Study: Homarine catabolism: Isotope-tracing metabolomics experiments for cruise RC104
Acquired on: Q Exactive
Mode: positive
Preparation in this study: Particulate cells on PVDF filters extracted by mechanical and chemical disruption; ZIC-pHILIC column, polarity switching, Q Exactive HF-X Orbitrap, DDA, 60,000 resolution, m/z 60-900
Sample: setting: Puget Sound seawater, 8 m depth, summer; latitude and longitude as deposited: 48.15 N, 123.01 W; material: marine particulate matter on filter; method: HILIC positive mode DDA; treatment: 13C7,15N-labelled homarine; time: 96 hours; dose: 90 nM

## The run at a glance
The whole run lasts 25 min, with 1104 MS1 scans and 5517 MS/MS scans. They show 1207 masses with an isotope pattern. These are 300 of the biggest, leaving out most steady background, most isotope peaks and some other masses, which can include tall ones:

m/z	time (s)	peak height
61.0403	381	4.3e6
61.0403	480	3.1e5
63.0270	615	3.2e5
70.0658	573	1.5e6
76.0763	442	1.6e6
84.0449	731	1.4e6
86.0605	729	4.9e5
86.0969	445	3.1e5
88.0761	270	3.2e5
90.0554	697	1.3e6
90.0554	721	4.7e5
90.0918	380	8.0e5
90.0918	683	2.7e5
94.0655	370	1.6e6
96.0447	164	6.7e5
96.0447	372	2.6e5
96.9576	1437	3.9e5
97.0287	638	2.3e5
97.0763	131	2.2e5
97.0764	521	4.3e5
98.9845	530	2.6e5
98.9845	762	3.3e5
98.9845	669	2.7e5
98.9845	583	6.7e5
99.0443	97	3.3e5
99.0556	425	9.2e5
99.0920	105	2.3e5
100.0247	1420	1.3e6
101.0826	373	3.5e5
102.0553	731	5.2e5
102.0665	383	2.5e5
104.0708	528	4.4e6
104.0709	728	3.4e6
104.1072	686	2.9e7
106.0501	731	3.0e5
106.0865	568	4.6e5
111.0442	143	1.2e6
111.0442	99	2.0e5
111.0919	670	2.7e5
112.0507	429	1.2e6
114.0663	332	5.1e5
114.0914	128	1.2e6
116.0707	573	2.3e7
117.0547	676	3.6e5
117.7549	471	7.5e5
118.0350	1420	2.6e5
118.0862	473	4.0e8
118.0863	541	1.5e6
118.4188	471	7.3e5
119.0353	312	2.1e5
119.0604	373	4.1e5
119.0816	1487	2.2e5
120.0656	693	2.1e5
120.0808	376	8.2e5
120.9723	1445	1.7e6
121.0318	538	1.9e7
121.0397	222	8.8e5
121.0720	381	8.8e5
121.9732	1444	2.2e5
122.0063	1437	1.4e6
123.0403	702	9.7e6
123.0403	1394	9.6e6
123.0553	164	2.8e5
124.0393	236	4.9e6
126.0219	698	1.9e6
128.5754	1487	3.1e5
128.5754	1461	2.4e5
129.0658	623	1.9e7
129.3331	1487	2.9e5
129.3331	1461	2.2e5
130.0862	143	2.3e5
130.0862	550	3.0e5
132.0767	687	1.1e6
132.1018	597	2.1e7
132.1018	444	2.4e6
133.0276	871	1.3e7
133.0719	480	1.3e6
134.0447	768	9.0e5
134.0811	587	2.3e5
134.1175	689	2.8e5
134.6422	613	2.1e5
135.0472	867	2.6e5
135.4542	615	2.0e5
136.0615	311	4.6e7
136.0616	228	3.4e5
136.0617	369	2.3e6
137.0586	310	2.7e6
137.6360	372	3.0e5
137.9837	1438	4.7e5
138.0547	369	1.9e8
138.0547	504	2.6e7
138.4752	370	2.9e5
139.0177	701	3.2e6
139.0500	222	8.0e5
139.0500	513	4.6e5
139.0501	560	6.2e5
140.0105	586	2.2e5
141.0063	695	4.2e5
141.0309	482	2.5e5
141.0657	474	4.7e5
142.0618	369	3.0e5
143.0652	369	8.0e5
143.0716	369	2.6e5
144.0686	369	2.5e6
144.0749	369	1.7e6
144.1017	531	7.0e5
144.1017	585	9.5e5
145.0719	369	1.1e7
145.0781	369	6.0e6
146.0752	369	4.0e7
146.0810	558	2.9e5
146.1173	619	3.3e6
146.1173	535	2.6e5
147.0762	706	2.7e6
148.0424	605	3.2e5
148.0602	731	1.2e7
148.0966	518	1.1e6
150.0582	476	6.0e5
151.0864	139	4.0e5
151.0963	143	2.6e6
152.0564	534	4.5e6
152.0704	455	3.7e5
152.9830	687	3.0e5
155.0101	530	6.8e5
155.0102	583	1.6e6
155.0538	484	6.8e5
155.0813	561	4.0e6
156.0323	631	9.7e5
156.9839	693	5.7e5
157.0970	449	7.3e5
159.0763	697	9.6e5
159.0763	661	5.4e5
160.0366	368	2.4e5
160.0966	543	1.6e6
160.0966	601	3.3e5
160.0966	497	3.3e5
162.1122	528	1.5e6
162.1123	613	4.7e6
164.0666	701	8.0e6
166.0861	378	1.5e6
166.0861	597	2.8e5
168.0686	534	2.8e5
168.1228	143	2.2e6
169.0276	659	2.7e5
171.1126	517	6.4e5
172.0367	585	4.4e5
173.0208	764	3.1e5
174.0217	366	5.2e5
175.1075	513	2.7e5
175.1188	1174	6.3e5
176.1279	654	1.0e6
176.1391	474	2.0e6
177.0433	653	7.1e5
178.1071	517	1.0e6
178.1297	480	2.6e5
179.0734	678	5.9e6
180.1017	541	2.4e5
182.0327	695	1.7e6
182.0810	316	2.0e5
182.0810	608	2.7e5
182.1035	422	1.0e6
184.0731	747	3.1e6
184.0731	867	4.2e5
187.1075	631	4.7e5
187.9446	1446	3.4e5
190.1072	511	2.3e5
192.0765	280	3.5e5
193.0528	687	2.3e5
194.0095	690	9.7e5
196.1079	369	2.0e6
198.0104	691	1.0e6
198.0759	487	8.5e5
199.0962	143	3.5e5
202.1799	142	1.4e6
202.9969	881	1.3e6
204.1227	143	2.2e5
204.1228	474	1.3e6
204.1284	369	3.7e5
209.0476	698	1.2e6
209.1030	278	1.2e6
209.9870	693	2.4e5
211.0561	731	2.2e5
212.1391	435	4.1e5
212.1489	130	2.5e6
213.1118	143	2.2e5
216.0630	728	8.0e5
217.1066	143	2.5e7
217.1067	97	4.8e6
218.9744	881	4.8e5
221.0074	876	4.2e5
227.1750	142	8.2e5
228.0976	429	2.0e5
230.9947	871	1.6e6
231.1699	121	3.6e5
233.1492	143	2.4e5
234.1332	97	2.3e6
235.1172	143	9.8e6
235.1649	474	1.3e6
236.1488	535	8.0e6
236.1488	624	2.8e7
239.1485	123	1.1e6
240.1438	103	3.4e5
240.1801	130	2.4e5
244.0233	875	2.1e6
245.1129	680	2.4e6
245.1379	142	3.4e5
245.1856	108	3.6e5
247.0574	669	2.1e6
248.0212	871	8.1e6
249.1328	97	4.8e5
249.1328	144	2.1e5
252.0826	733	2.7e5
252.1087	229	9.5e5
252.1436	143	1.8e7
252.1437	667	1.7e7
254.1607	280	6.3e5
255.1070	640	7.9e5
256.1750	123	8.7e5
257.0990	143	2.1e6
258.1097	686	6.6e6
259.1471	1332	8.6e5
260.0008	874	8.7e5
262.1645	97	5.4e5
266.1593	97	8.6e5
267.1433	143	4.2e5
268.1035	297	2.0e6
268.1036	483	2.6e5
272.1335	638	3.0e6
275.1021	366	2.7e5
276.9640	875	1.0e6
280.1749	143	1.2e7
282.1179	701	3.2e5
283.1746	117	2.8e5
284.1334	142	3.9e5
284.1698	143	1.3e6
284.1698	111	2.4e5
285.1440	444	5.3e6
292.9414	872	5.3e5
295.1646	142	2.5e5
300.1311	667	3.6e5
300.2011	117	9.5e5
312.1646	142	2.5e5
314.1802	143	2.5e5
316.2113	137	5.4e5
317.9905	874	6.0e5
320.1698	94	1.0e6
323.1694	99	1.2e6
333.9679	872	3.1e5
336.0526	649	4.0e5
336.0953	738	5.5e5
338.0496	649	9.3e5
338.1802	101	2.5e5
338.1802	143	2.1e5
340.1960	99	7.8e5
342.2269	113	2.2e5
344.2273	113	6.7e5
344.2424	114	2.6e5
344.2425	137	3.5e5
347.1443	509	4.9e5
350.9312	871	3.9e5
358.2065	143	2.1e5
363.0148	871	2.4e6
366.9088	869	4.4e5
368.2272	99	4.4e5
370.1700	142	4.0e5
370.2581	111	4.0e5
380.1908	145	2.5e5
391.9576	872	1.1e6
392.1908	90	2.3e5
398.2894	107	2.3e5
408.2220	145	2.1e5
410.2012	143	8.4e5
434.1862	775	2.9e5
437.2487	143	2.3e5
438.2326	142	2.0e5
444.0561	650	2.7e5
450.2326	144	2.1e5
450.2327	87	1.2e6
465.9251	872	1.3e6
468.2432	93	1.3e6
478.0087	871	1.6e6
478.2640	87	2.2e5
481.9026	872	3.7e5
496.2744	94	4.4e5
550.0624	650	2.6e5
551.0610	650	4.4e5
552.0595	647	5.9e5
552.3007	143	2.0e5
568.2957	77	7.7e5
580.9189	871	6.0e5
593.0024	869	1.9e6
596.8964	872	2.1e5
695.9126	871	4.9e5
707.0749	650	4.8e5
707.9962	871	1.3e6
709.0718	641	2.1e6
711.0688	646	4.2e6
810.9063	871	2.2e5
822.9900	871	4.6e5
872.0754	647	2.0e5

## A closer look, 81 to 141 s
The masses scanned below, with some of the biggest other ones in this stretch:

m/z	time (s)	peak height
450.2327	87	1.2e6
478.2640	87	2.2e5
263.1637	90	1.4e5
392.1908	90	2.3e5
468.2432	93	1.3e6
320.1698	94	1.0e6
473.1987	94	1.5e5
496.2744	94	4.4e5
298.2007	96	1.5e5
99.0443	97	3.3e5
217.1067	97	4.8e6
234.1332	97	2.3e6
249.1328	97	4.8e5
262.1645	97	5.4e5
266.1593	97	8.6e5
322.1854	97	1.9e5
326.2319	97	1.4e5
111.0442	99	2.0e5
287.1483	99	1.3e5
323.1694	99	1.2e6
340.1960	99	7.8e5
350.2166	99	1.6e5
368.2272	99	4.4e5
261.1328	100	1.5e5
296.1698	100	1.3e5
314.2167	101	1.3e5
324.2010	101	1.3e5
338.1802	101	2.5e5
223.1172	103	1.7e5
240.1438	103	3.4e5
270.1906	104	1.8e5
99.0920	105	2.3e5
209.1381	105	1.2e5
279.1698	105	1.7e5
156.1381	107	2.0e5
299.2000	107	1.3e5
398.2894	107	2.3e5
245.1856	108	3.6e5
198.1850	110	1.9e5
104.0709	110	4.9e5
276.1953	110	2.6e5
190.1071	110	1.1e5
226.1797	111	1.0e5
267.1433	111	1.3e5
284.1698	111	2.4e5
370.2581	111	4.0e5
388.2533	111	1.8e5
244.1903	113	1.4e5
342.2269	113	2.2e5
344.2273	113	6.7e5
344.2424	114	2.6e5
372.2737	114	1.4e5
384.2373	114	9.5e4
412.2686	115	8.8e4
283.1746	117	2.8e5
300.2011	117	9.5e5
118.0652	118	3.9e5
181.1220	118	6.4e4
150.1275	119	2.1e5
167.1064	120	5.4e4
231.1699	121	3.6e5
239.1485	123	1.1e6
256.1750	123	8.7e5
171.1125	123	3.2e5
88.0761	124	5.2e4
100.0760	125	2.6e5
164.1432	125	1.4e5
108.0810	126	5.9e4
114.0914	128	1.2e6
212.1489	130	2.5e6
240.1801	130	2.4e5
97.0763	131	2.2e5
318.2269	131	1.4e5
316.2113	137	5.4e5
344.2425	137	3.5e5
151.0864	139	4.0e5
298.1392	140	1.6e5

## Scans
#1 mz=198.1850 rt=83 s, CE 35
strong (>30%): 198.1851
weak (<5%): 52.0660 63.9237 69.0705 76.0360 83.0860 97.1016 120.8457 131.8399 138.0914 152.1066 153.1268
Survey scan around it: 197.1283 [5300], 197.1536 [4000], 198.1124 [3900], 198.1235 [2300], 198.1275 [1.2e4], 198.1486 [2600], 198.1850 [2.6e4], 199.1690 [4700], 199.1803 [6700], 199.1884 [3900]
Ion formula C12H24NO+; adduct and structure open.

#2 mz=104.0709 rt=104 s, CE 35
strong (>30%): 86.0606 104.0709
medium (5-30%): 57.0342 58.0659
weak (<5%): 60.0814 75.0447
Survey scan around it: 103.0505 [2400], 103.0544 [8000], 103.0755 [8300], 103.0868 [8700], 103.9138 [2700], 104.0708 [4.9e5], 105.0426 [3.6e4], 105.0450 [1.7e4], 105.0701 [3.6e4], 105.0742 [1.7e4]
[M+H]+ of C4H9NO2, probably 3-aminoisobutanoic acid, CC(CN)C(=O)O. Confidence 0.80.
Peaks: m/z 104.0709 C4H10NO2+ (precursor); m/z 86.0606 C4H8NO+ loss of H2O; m/z 75.0447 C3H7O2+ loss of CH3N; m/z 60.0814 C3H10N+ loss of CO2; m/z 58.0659 C3H8N+ loss of CH2O2; m/z 57.0342 C3H5O+ loss of CH5NO
Ranked candidates for C4H9NO2 [M+H]+: 3-aminoisobutanoic acid, CC(CN)C(=O)O 0.80; none of these 0.20

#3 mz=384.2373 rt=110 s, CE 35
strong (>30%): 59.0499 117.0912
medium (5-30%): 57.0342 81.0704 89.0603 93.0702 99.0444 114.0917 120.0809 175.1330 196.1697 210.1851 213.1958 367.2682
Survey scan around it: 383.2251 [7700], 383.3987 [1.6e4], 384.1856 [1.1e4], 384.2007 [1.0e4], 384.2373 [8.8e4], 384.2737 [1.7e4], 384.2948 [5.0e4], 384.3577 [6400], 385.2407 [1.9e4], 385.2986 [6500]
Ion C20H34NO6+, likely [M+NH4]+ of C20H30O6; structure open. Confidence 0.76. The spectrum may be mixed.
Peaks: m/z 210.1851 C13H24NO+ loss of C7H10O5; m/z 196.1697 C12H22NO+ loss of C8H12O5; m/z 175.1330 C9H19O3+; m/z 117.0912 C6H13O2+; m/z 99.0444 C5H7O2+; m/z 93.0702 C7H9+; m/z 89.0603 C4H9O2+; m/z 81.0704 C6H9+; m/z 59.0499 C3H7O+; m/z 57.0342 C3H5O+

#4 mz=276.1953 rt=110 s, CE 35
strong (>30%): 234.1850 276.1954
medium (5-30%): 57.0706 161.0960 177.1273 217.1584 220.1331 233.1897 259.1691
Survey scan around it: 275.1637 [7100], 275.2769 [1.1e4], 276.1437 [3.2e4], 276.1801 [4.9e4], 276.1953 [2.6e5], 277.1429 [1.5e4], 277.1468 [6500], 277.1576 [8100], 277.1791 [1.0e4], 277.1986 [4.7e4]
Ion formula C17H26NO2+; adduct and structure open. Confidence 0.93.
Peaks: m/z 276.1954 C17H26NO2+ (precursor); m/z 259.1691 C17H23O2+ loss of NH3; m/z 234.1850 C15H24NO+ loss of C2H2O; m/z 233.1897 C16H25O+ loss of HNCO; m/z 220.1331 C13H18NO2+ loss of C4H8; m/z 217.1584 C15H21O+ loss of C2H5NO; m/z 177.1273 C12H17O+ loss of C5H9NO; m/z 161.0960 C11H13O+ loss of C6H13NO; m/z 57.0706 C4H9+
Ranked candidates for C17H25NO2 [M+H]+: CC(C)(C)c1cc(C2CC(=O)N2)cc(C(C)(C)C)c1O (in silico) 0.10; 3-(3,5-ditert-butyl-2-hydroxyphenyl)prop-2-enamide, CC(C)(C)c1cc(C=CC(N)=O)c(O)c(C(C)(C)C)c1 0.03; none of these 0.87

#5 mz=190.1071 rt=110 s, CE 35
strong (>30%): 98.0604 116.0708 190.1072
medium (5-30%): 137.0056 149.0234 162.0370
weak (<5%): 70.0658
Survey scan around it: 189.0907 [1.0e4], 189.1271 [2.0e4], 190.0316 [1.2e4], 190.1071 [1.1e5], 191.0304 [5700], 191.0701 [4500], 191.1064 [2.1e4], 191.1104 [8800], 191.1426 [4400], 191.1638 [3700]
Ion formula C8H16NO4+; adduct and structure open. Confidence 1.00. Likely class: Carboxylic acids and derivatives.
Peaks: m/z 190.1072 C8H16NO4+ (precursor); m/z 116.0708 C5H10NO2+ loss of C3H6O2; m/z 98.0604 C5H8NO+ loss of C3H8O3; m/z 70.0658 C4H8N+ loss of C4H8O4

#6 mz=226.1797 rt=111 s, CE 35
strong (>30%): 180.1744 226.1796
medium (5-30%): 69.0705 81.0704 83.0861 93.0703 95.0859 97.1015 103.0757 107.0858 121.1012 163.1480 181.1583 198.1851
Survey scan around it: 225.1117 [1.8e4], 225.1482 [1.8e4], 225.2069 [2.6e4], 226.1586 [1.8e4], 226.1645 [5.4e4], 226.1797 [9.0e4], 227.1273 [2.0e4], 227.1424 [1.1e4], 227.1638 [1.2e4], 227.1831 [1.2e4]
Ion formula C13H24NO2+; adduct and structure open. Confidence 1.00.
Peaks: m/z 226.1796 C13H24NO2+ (precursor); m/z 198.1851 C12H24NO+ loss of CO; m/z 181.1583 C12H21O+ loss of CH3NO; m/z 180.1744 C12H22N+ loss of CH2O2; m/z 163.1480 C12H19+ loss of CH5NO2; m/z 121.1012 C9H13+ loss of C4H11NO2; m/z 107.0858 C8H11+ loss of C5H13NO2; m/z 103.0757 C5H11O2+ loss of C8H13N; m/z 97.1015 C7H13+ loss of C6H11NO2; m/z 95.0859 C7H11+ loss of C6H13NO2; m/z 93.0703 C7H9+ loss of C6H15NO2; m/z 83.0861 C6H11+ loss of C7H13NO2; m/z 81.0704 C6H9+ loss of C7H15NO2; m/z 69.0705 C5H9+ loss of C8H15NO2

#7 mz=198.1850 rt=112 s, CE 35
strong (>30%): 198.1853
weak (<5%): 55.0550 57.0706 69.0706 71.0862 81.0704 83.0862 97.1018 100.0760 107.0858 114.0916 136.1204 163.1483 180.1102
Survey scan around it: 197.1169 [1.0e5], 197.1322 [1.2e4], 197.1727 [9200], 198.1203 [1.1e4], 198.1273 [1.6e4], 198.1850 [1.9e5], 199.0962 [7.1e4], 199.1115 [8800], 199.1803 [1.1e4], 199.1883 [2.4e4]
Ion formula C12H24NO+; adduct and structure open. Confidence 1.00. Likely class: Piperidines.
Peaks: m/z 198.1853 C12H24NO+ (precursor); m/z 163.1483 C12H19+ loss of H2O + NH3; m/z 114.0916 C6H12NO+ loss of C6H12; m/z 107.0858 C8H11+; m/z 100.0760 C5H10NO+ loss of C7H14; m/z 97.1018 C7H13+ loss of C5H11NO; m/z 83.0862 C6H11+ loss of C6H13NO; m/z 81.0704 C6H9+ loss of C6H15NO; m/z 71.0862 C5H11+ loss of C7H13NO; m/z 69.0706 C5H9+ loss of C7H15NO; m/z 57.0706 C4H9+ loss of C8H15NO; m/z 55.0550 C4H7+ loss of C8H17NO
Ranked candidates: Azacyclotridecan-2-one, O=C1CCCCCCCCCCCN1 as [M+H]+ 0.06; 12-Aminododecanoic acid, NCCCCCCCCCCCC(=O)O as [M+H-H2O]+ 0.04; none of these 0.90

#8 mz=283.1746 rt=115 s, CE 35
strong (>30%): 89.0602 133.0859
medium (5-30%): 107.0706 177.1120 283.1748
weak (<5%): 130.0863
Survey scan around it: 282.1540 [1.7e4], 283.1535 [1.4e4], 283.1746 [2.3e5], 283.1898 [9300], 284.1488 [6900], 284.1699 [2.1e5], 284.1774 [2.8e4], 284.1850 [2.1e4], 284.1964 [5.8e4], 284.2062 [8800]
[M+H]+, C12H26O7, OCCOCCOCCOCCOCCOCCO, Hexaethylene glycol [level 2]. Class: Organooxygen compounds.
Peaks: m/z 283.1748 C12H27O7+ (precursor); m/z 177.1120 C8H17O4+ (piece *CCOCCOCCOCCO); m/z 133.0859 C6H13O3+ (piece *CCOCCOCCO); m/z 89.0602 C4H9O2+ (piece *CCOCCO)

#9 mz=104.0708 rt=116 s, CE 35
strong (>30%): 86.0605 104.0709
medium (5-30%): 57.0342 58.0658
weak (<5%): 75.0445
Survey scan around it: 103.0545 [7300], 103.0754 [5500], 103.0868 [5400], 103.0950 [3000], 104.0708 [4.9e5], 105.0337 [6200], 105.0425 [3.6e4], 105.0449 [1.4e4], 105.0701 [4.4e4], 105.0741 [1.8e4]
[M+H]+ of C4H9NO2, probably 3-aminoisobutanoic acid, CC(CN)C(=O)O. Confidence 0.80.
Peaks: m/z 104.0709 C4H10NO2+ (precursor); m/z 86.0605 C4H8NO+ loss of H2O; m/z 75.0445 C3H7O2+ loss of CH3N; m/z 58.0658 C3H8N+ loss of CH2O2; m/z 57.0342 C3H5O+ loss of CH5NO
Ranked candidates for C4H9NO2 [M+H]+: 3-aminoisobutanoic acid, CC(CN)C(=O)O 0.80; none of these 0.20

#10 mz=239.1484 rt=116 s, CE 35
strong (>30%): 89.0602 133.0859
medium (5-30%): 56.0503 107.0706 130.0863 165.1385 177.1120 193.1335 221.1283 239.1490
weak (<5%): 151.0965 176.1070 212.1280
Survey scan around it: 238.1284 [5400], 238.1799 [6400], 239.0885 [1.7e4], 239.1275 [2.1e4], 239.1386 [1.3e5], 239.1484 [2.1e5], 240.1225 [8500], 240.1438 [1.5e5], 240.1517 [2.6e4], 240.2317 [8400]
[M+H]+ of C10H22O6, probably pentaethylene glycol, OCCOCCOCCOCCOCCO. Confidence 0.86. Likely class: Organooxygen compounds.
Peaks: m/z 239.1490 C10H23O6+ (precursor); m/z 177.1120 C8H17O4+ (piece *CCOCCOCCOCCO); m/z 151.0965 C6H15O4+ (piece *OCCOCCOCCO); m/z 133.0859 C6H13O3+ (piece *CCOCCOCCO); m/z 107.0706 C4H11O3+ (piece *OCCOCCO); m/z 89.0602 C4H9O2+ (piece *CCOCCO)
Ranked candidates for C10H22O6 [M+H]+: pentaethylene glycol, OCCOCCOCCOCCOCCO 0.86; none of these 0.14

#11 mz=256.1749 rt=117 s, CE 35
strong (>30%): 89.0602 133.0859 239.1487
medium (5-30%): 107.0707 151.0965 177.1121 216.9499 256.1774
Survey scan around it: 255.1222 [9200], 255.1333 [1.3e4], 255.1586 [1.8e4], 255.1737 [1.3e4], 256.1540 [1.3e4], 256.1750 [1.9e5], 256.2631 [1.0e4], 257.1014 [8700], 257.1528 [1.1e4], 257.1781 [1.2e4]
Appears at about the same time as scan 10, and together they fit one molecule, C10H22O6, as [M+H]+ there and [M+NH4]+ here. pentaethylene glycol, OCCOCCOCCOCCOCCO; C10H22O6, [M+NH4]+. No standard was run. Confidence 0.90. Likely class: Organooxygen compounds.
Peaks: m/z 256.1774 C10H26NO6+ (precursor); m/z 239.1487 C10H23O6+ loss of NH3; m/z 177.1121 C8H17O4+ (piece *CCOCCOCCOCCO); m/z 151.0965 C6H15O4+ (piece *OCCOCCOCCO); m/z 133.0859 C6H13O3+ (piece *CCOCCOCCO); m/z 107.0707 C4H11O3+ (piece *OCCOCCO); m/z 89.0602 C4H9O2+ (piece *CCOCCO)
Ranked candidates for C10H22O6 [M+NH4]+: pentaethylene glycol, OCCOCCOCCOCCOCCO 0.90; none of these 0.10

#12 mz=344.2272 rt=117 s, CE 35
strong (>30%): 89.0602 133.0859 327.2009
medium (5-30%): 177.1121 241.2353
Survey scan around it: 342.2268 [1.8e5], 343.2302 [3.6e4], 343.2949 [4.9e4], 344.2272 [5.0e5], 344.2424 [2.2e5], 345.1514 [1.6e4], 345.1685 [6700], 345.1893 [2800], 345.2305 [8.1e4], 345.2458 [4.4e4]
heptaethylene glycol, OCCOCCOCCOCCOCCOCCOCCO; C14H30O8, [M+NH4]+. No standard was run. Confidence 0.94. Likely class: Organooxygen compounds.
Peaks: m/z 177.1121 C8H17O4+ (piece *CCOCCOCCOCCO); m/z 133.0859 C6H13O3+ (piece *CCOCCOCCO); m/z 89.0602 C4H9O2+ (piece *CCOCCO)
Ranked candidates for C14H30O8 [M+NH4]+: heptaethylene glycol, OCCOCCOCCOCCOCCOCCOCCO 0.94; none of these 0.06

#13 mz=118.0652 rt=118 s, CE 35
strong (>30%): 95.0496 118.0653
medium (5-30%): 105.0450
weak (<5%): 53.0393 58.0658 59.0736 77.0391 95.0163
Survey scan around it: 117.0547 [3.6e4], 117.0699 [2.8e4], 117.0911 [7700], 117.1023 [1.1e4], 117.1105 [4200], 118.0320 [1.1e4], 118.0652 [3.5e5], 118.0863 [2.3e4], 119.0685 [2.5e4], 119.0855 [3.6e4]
Tentative composition C8H8N+.

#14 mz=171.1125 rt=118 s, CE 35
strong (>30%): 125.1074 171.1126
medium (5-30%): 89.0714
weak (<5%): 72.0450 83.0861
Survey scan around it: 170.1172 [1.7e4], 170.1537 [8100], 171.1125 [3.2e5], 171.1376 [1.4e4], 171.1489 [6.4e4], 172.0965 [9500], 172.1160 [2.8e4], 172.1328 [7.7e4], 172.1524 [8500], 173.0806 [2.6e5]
Ion C8H15N2O2+, likely [M+H]+ of C8H14N2O2; structure open. Confidence 0.85. Likely class: Carboxylic acids and derivatives.
Peaks: m/z 171.1126 C8H15N2O2+ (precursor); m/z 125.1074 C7H13N2+ loss of CH2O2; m/z 89.0714 C3H9N2O+ loss of C5H6O; m/z 83.0861 C6H11+ loss of C2H4N2O2; m/z 72.0450 C3H6NO+ loss of C5H9NO

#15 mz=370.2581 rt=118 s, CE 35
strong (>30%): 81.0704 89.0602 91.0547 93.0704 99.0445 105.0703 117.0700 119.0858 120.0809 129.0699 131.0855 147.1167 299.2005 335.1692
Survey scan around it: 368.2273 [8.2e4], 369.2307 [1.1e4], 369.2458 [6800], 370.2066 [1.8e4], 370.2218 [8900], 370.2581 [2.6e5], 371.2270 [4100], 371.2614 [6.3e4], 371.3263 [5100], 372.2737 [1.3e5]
Ion formula C20H36NO5+; adduct and structure open. Confidence 0.93.
Peaks: m/z 299.2005 C20H27O2+; m/z 147.1167 C11H15+; m/z 131.0855 C10H11+; m/z 129.0699 C10H9+; m/z 119.0858 C9H11+; m/z 117.0700 C9H9+; m/z 105.0703 C8H9+; m/z 99.0445 C5H7O2+; m/z 93.0704 C7H9+; m/z 91.0547 C7H7+; m/z 81.0704 C6H9+

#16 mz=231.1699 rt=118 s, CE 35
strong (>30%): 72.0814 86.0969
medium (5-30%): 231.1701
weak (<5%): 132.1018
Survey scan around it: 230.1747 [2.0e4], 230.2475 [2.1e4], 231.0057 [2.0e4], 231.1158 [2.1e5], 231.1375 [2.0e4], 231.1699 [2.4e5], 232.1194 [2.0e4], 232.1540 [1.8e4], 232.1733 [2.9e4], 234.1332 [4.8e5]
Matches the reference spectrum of ValylIsoleucine. Formula C11H22N2O3, ion [M+H]+, structure CC(C)C(N)C(=O)NC(C(=O)O)C(C)CC. Isomers are not excluded. Belongs to Organic acids and derivatives / Carboxylic acids and derivatives.
Peaks: m/z 231.1701 C11H23N2O3+ (precursor); m/z 132.1018 C6H14NO2+ loss of C5H9NO; m/z 86.0969 C5H12N+ loss of C6H11NO3; m/z 72.0814 C4H10N+ loss of C7H13NO3

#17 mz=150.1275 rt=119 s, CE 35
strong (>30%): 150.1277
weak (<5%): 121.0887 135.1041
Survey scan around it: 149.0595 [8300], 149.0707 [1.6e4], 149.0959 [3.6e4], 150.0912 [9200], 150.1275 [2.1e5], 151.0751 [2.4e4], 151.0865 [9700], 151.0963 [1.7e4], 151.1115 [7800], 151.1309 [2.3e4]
Ion formula C10H16N+; adduct and structure open. Confidence 1.00.
Peaks: m/z 150.1277 C10H16N+ (precursor); m/z 135.1041 C9H13N+•; m/z 121.0887 C8H11N+•

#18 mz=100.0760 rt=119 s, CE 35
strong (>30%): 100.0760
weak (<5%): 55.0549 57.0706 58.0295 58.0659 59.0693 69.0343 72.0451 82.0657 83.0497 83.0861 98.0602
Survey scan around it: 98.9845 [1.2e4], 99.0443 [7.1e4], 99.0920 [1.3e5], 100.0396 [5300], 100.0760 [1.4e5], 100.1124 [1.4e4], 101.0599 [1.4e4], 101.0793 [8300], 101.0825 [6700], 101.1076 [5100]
Ion C5H10NO+, likely [M+H]+ of C5H9NO; structure open. Confidence 0.86.
Peaks: m/z 100.0760 C5H10NO+ (precursor); m/z 83.0497 C5H7O+ loss of NH3; m/z 82.0657 C5H8N+ loss of H2O; m/z 72.0451 C3H6NO+ loss of C2H4; m/z 69.0343 C4H5O+ loss of CH5N; m/z 58.0659 C3H8N+ loss of C2H2O; m/z 58.0295 C2H4NO+ loss of C3H6; m/z 57.0706 C4H9+ loss of HNCO; m/z 55.0549 C4H7+ loss of CH3NO
Ranked candidates for C5H9NO [M+H]+: Butyl isocyanate, CCCCN=C=O 0.16; 4-ethylazetidin-2-one, CCC1CC(=O)N1 0.07; none of these 0.77

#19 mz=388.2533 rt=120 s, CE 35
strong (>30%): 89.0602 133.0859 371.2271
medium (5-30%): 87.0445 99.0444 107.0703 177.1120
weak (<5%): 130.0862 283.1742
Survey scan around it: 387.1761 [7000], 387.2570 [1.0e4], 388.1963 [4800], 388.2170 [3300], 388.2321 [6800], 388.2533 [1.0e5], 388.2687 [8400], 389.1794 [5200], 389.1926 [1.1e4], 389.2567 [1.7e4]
Octaethylene glycol, OCCOCCOCCOCCOCCOCCOCCOCCO; C16H34O9, [M+NH4]+. No standard was run. Confidence 0.91. Likely class: Organooxygen compounds.
Peaks: m/z 177.1120 C8H17O4+ (piece *CCOCCOCCOCCO); m/z 133.0859 C6H13O3+ (piece *CCOCCOCCO); m/z 107.0703 C4H11O3+ (piece *OCCOCCO); m/z 99.0444 C5H7O2+; m/z 89.0602 C4H9O2+ (piece *CCOCCO); m/z 87.0445 C4H7O2+
Ranked candidates for C16H34O9 [M+NH4]+: Octaethylene glycol, OCCOCCOCCOCCOCCOCCOCCOCCO 0.91; none of these 0.09

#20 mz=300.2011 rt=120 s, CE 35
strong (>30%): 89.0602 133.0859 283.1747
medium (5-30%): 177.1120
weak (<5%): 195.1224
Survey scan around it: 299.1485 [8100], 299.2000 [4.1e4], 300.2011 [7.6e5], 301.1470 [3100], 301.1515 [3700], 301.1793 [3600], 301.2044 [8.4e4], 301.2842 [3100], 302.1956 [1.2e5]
Comes out with scan 8, and together they fit one molecule, C12H26O7, as [M+H]+ there and [M+NH4]+ here. Hexaethylene glycol, OCCOCCOCCOCCOCCOCCO; C12H26O7, [M+NH4]+. No standard was run. Confidence 0.95. Likely class: Organooxygen compounds.
Peaks: m/z 195.1224 C8H19O5+ (piece *OCCOCCOCCOCCO); m/z 133.0859 C6H13O3+ (piece *CCOCCOCCO); m/z 89.0602 C4H9O2+ (piece *CCOCCO)
Ranked candidates for C12H26O7 [M+NH4]+: Hexaethylene glycol, OCCOCCOCCOCCOCCOCCO 0.95; none of these 0.05

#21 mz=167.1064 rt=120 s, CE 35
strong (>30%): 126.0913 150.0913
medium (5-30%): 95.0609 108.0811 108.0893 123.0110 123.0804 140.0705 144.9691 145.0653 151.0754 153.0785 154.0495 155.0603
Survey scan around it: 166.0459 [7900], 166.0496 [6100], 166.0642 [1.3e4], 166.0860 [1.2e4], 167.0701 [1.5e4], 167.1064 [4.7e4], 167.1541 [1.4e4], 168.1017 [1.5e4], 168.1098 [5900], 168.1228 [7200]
Ion formula C10H15O2+; adduct and structure open. This scan alone may not settle the call. Much of the strong signal is not assigned to this ion.

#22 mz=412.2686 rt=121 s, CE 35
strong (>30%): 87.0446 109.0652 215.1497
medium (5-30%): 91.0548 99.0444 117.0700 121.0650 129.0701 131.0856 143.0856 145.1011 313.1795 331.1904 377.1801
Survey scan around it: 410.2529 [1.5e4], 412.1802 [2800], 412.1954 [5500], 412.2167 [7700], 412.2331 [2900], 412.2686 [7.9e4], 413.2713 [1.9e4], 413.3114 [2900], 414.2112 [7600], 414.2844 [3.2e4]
Tentative composition C22H38NO6+. This scan alone may not settle the call. Confidence 0.79.
Peaks: m/z 331.1904 C20H27O4+; m/z 313.1795 C20H25O3+; m/z 145.1011 C11H13+; m/z 143.0856 C11H11+; m/z 131.0856 C10H11+; m/z 129.0701 C10H9+; m/z 121.0650 C8H9O+; m/z 117.0700 C9H9+; m/z 109.0652 C7H9O+; m/z 99.0444 C5H7O2+; m/z 91.0548 C7H7+; m/z 87.0446 C4H7O2+

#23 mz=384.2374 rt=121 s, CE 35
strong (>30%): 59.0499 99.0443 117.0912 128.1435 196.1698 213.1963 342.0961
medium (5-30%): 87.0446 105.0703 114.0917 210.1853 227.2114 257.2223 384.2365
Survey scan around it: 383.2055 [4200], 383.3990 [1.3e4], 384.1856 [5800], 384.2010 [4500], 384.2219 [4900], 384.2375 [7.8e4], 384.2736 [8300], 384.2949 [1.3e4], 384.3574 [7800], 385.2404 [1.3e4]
Tentative composition C20H34NO6+. Confidence 0.78.
Peaks: m/z 384.2365 C20H34NO6+ (precursor); m/z 210.1853 C13H24NO+ loss of C7H10O5; m/z 196.1698 C12H22NO+ loss of C8H12O5; m/z 117.0912 C6H13O2+; m/z 105.0703 C8H9+; m/z 99.0443 C5H7O2+; m/z 87.0446 C4H7O2+; m/z 59.0499 C3H7O+

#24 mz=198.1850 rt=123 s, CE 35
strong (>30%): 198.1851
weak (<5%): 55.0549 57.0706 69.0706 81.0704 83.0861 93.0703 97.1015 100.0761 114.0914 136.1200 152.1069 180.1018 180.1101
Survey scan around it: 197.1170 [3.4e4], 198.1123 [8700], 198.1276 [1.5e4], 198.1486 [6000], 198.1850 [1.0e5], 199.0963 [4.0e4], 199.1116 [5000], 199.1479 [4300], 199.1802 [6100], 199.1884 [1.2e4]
Ion formula C12H24NO+; adduct and structure open. Confidence 1.00.
Peaks: m/z 198.1851 C12H24NO+ (precursor); m/z 114.0914 C6H12NO+ loss of C6H12; m/z 100.0761 C5H10NO+ loss of C7H14; m/z 97.1015 C7H13+ loss of C5H11NO; m/z 93.0703 C7H9+; m/z 83.0861 C6H11+ loss of C6H13NO; m/z 81.0704 C6H9+ loss of C6H15NO; m/z 69.0706 C5H9+ loss of C7H15NO; m/z 57.0706 C4H9+ loss of C8H15NO; m/z 55.0549 C4H7+ loss of C8H17NO

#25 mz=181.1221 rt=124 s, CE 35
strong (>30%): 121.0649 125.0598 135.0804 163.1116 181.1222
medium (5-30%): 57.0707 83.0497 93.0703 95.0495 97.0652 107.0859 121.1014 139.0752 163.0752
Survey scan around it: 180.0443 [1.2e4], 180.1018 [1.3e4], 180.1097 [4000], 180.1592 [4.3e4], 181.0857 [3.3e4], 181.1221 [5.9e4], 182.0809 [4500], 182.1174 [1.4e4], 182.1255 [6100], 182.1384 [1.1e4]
Ion C11H17O2+, likely [M+H]+ of C11H16O2; structure open. Confidence 0.80.
Peaks: m/z 181.1222 C11H17O2+ (precursor); m/z 163.1116 C11H15O+ loss of H2O; m/z 139.0752 C8H11O2+ loss of C3H6; m/z 135.0804 C9H11O+ loss of C2H6O; m/z 125.0598 C7H9O2+ loss of C4H8; m/z 121.1014 C9H13+ loss of C2H4O2; m/z 121.0649 C8H9O+ loss of C3H8O; m/z 107.0859 C8H11+ loss of C3H6O2; m/z 97.0652 C6H9O+ loss of C5H8O; m/z 95.0495 C6H7O+ loss of C5H10O; m/z 93.0703 C7H9+ loss of C4H8O2; m/z 83.0497 C5H7O+ loss of C6H10O; m/z 57.0707 C4H9+ loss of C7H8O2
Ranked candidates for C11H16O2 [M+H]+: Dihydroactinidiolide, CC1(C)CCCC2(C)OC(=O)C=C12 0.34; 4-(4-methylpent-3-enyl)-2,3-dihydropyran-6-one, CC(C)=CCCC1=CC(=O)OCC1 0.05; none of these 0.61

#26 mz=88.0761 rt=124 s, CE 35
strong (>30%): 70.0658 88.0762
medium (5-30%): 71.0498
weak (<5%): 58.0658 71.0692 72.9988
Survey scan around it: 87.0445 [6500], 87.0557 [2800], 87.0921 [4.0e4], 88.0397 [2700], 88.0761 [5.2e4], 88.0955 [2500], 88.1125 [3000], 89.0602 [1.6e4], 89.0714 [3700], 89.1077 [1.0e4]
Ion formula C4H10NO+; adduct and structure open. Confidence 0.91.
Peaks: m/z 88.0762 C4H10NO+ (precursor); m/z 71.0498 C4H7O+ loss of NH3; m/z 70.0658 C4H8N+ loss of H2O; m/z 58.0658 C3H8N+ loss of CH2O
Ranked candidates for C4H9NO [M+H]+: 3-methylazetidin-2-ol, CC1CNC1O 0.07; 3-aminobut-3-en-2-ol, C=C(N)C(C)O 0.07; 2-(1-Aziridinyl)ethanol, OCCN1CC1 0.06; 2-aminobut-3-en-2-ol, C=CC(C)(N)O 0.04; none of these 0.76

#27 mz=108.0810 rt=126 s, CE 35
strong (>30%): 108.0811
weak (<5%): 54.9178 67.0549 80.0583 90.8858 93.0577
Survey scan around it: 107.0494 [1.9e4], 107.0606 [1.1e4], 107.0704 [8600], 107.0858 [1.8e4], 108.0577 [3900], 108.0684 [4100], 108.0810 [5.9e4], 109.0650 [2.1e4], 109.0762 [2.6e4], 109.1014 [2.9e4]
Ion formula C7H10N+; adduct and structure open. Confidence 0.92.
Peaks: m/z 108.0811 C7H10N+ (precursor); m/z 93.0577 C6H7N+•; m/z 67.0549 C5H7+ loss of C2H3N

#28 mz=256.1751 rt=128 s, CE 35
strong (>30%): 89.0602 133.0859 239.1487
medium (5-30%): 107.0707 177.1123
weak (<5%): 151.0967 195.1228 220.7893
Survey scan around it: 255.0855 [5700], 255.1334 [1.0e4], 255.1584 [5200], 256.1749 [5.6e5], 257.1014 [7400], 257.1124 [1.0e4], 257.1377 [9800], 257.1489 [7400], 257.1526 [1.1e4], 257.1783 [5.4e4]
Appears at about the same time as scan 10, and the two masses fit one molecule, C10H22O6, as [M+H]+ there and [M+NH4]+ here. pentaethylene glycol, OCCOCCOCCOCCOCCO; C10H22O6, [M+NH4]+. No standard was run. Confidence 0.91. Likely class: Organooxygen compounds.
Peaks: m/z 239.1487 C10H23O6+ loss of NH3; m/z 195.1228 C8H19O5+ (piece *OCCOCCOCCOCCO); m/z 177.1123 C8H17O4+ (piece *CCOCCOCCOCCO); m/z 151.0967 C6H15O4+ (piece *OCCOCCOCCO); m/z 133.0859 C6H13O3+ (piece *CCOCCOCCO); m/z 107.0707 C4H11O3+ (piece *OCCOCCO); m/z 89.0602 C4H9O2+ (piece *CCOCCO)
Ranked candidates for C10H22O6 [M+NH4]+: pentaethylene glycol, OCCOCCOCCOCCOCCO 0.91; none of these 0.09

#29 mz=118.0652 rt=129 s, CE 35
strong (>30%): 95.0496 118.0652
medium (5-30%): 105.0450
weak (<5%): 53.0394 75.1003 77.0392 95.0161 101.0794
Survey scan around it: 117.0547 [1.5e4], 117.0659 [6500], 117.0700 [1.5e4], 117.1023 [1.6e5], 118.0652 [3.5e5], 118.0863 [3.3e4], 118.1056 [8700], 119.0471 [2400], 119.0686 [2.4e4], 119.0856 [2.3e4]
Tentative composition C8H8N+.

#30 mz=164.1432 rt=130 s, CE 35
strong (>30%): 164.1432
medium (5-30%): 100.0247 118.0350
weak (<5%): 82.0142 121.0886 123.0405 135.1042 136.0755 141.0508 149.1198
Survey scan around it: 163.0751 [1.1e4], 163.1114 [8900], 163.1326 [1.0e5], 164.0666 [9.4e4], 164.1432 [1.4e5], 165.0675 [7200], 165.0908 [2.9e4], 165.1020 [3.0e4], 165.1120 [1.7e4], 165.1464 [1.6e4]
Tentative composition C11H18N+. This spectrum alone may not be enough to confirm it.

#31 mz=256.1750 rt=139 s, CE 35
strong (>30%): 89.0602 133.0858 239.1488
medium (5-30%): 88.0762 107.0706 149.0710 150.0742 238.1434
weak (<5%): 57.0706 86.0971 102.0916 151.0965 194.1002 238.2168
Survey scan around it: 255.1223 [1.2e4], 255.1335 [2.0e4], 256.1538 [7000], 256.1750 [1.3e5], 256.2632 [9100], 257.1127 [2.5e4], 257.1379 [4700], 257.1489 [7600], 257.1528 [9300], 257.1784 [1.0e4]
This mass peaks at the same time as that of scan 10, and the two masses fit one molecule, C10H22O6, as [M+H]+ there and [M+NH4]+ here. Tentatively pentaethylene glycol, OCCOCCOCCOCCOCCO (C10H22O6, [M+NH4]+). Confidence 0.56.
Peaks: m/z 239.1488 C10H23O6+ loss of NH3; m/z 151.0965 C6H15O4+ loss of C4H11NO2; m/z 133.0858 C6H13O3+; m/z 107.0706 C4H11O3+ loss of C6H15NO3; m/z 89.0602 C4H9O2+; m/z 57.0706 C4H9+
Ranked candidates for C10H22O6 [M+NH4]+: pentaethylene glycol, OCCOCCOCCOCCOCCO 0.56; none of these 0.44

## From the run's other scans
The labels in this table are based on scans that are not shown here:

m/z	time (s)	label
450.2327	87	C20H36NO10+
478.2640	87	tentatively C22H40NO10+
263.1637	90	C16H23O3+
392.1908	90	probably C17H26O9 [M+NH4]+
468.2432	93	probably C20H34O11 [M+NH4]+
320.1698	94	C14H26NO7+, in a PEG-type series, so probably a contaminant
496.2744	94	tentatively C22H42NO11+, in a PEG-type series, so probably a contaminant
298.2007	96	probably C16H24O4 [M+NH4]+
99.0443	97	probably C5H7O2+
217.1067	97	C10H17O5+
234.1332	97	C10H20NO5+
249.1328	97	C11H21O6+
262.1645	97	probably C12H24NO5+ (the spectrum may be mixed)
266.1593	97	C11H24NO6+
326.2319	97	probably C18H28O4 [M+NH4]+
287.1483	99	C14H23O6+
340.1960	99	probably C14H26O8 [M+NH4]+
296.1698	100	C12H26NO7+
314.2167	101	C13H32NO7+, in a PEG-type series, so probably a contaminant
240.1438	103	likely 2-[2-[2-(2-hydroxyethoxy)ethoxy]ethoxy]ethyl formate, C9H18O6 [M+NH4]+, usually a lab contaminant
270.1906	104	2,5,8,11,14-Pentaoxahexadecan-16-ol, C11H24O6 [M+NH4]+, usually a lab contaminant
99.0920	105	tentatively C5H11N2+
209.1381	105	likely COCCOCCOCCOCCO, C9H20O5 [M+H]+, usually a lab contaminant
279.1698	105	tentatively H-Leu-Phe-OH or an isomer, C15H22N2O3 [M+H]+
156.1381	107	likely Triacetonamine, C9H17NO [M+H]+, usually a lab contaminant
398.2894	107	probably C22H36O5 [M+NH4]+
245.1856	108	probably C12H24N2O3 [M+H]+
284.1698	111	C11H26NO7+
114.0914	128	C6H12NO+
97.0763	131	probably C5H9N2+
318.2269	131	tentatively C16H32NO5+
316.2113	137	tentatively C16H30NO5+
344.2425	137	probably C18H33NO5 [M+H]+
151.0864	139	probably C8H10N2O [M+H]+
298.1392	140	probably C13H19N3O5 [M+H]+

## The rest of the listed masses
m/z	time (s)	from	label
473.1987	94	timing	probably [M+Na]+ of the molecule that gives 468.2432 (C20H34O11)
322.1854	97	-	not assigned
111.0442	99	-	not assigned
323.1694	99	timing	probably [M+H]+ of the molecule that gives 340.1960 (C14H26O8)
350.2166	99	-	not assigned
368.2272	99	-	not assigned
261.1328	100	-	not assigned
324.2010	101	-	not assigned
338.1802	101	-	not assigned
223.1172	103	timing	probably [M+H]+ of the molecule that gives 240.1438 (C9H18O6), usually a lab contaminant
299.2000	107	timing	probably an in-source fragment of the molecule that gives 370.2581 (C20H36NO5+)
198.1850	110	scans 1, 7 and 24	probably C12H24NO+
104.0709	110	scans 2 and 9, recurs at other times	likely 3-aminoisobutanoic acid, C4H9NO2 [M+H]+ (perhaps background, or a peak's tail)
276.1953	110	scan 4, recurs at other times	C17H26NO2+ (perhaps background, or a peak's tail)
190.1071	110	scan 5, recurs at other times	C8H16NO4+ (perhaps background, or a peak's tail)
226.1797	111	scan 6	C13H24NO2+
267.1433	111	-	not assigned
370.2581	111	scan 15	C20H36NO5+
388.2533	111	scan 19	Octaethylene glycol, C16H34O9 [M+NH4]+, usually a lab contaminant
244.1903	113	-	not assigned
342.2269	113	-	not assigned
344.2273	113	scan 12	heptaethylene glycol, C14H30O8 [M+NH4]+, usually a lab contaminant
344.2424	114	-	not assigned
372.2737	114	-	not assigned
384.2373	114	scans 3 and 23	probably C20H30O6 [M+NH4]+ (the spectrum may be mixed)
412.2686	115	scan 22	tentatively C22H38NO6+
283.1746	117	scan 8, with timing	probably [M+H]+ of the molecule that gives 300.2011 (Hexaethylene glycol), usually a lab contaminant
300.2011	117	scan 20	Hexaethylene glycol, C12H26O7 [M+NH4]+, usually a lab contaminant
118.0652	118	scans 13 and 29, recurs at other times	tentatively C8H8N+ (perhaps background, or a peak's tail)
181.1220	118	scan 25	probably C11H16O2 [M+H]+
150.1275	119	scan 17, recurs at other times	C10H16N+ (perhaps background, or a peak's tail)
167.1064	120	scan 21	probably C10H15O2+ (the spectrum may be mixed)
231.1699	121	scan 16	putatively ValylIsoleucine or an isomer, C11H22N2O3 [M+H]+
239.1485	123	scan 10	likely pentaethylene glycol, C10H22O6 [M+H]+, usually a lab contaminant
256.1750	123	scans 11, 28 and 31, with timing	probably [M+NH4]+ of the molecule that gives 239.1485 (likely pentaethylene glycol), usually a lab contaminant
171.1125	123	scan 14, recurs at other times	probably C8H14N2O2 [M+H]+ (perhaps background, or a peak's tail)
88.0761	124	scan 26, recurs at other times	C4H10NO+ (perhaps background, or a peak's tail)
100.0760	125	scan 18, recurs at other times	probably C5H9NO [M+H]+ (perhaps background, or a peak's tail)
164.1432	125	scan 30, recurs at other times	tentatively C11H18N+ (perhaps background, or a peak's tail)
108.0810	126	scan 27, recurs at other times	C7H10N+ (perhaps background, or a peak's tail)
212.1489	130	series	probably an ethoxylated polymer, one of a series 44.026 Da apart in neutral mass
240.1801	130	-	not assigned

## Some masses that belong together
- At 93 s, 2 masses probably come from one molecule, C20H34O11: 468.2432 [M+NH4]+ and 473.1987 [M+Na]+.
- At 99 s, 2 masses probably come from one molecule, C14H26O8: 340.1960 [M+NH4]+ and 323.1694 [M+H]+.
- At 103 s, 2 masses probably come from one molecule, likely 2-[2-[2-(2-hydroxyethoxy)ethoxy]ethoxy]ethyl formate (C9H18O6), usually a lab contaminant: 240.1438 [M+NH4]+ and 223.1172 [M+H]+.
- At 117 s, 2 masses probably come from one molecule, Hexaethylene glycol (C12H26O7), usually a lab contaminant: 300.2011 [M+NH4]+ and 283.1746 [M+H]+.
- At 123 s, 2 masses probably come from one molecule, likely pentaethylene glycol (C10H22O6), usually a lab contaminant: 239.1485 [M+H]+ and 256.1750 [M+NH4]+.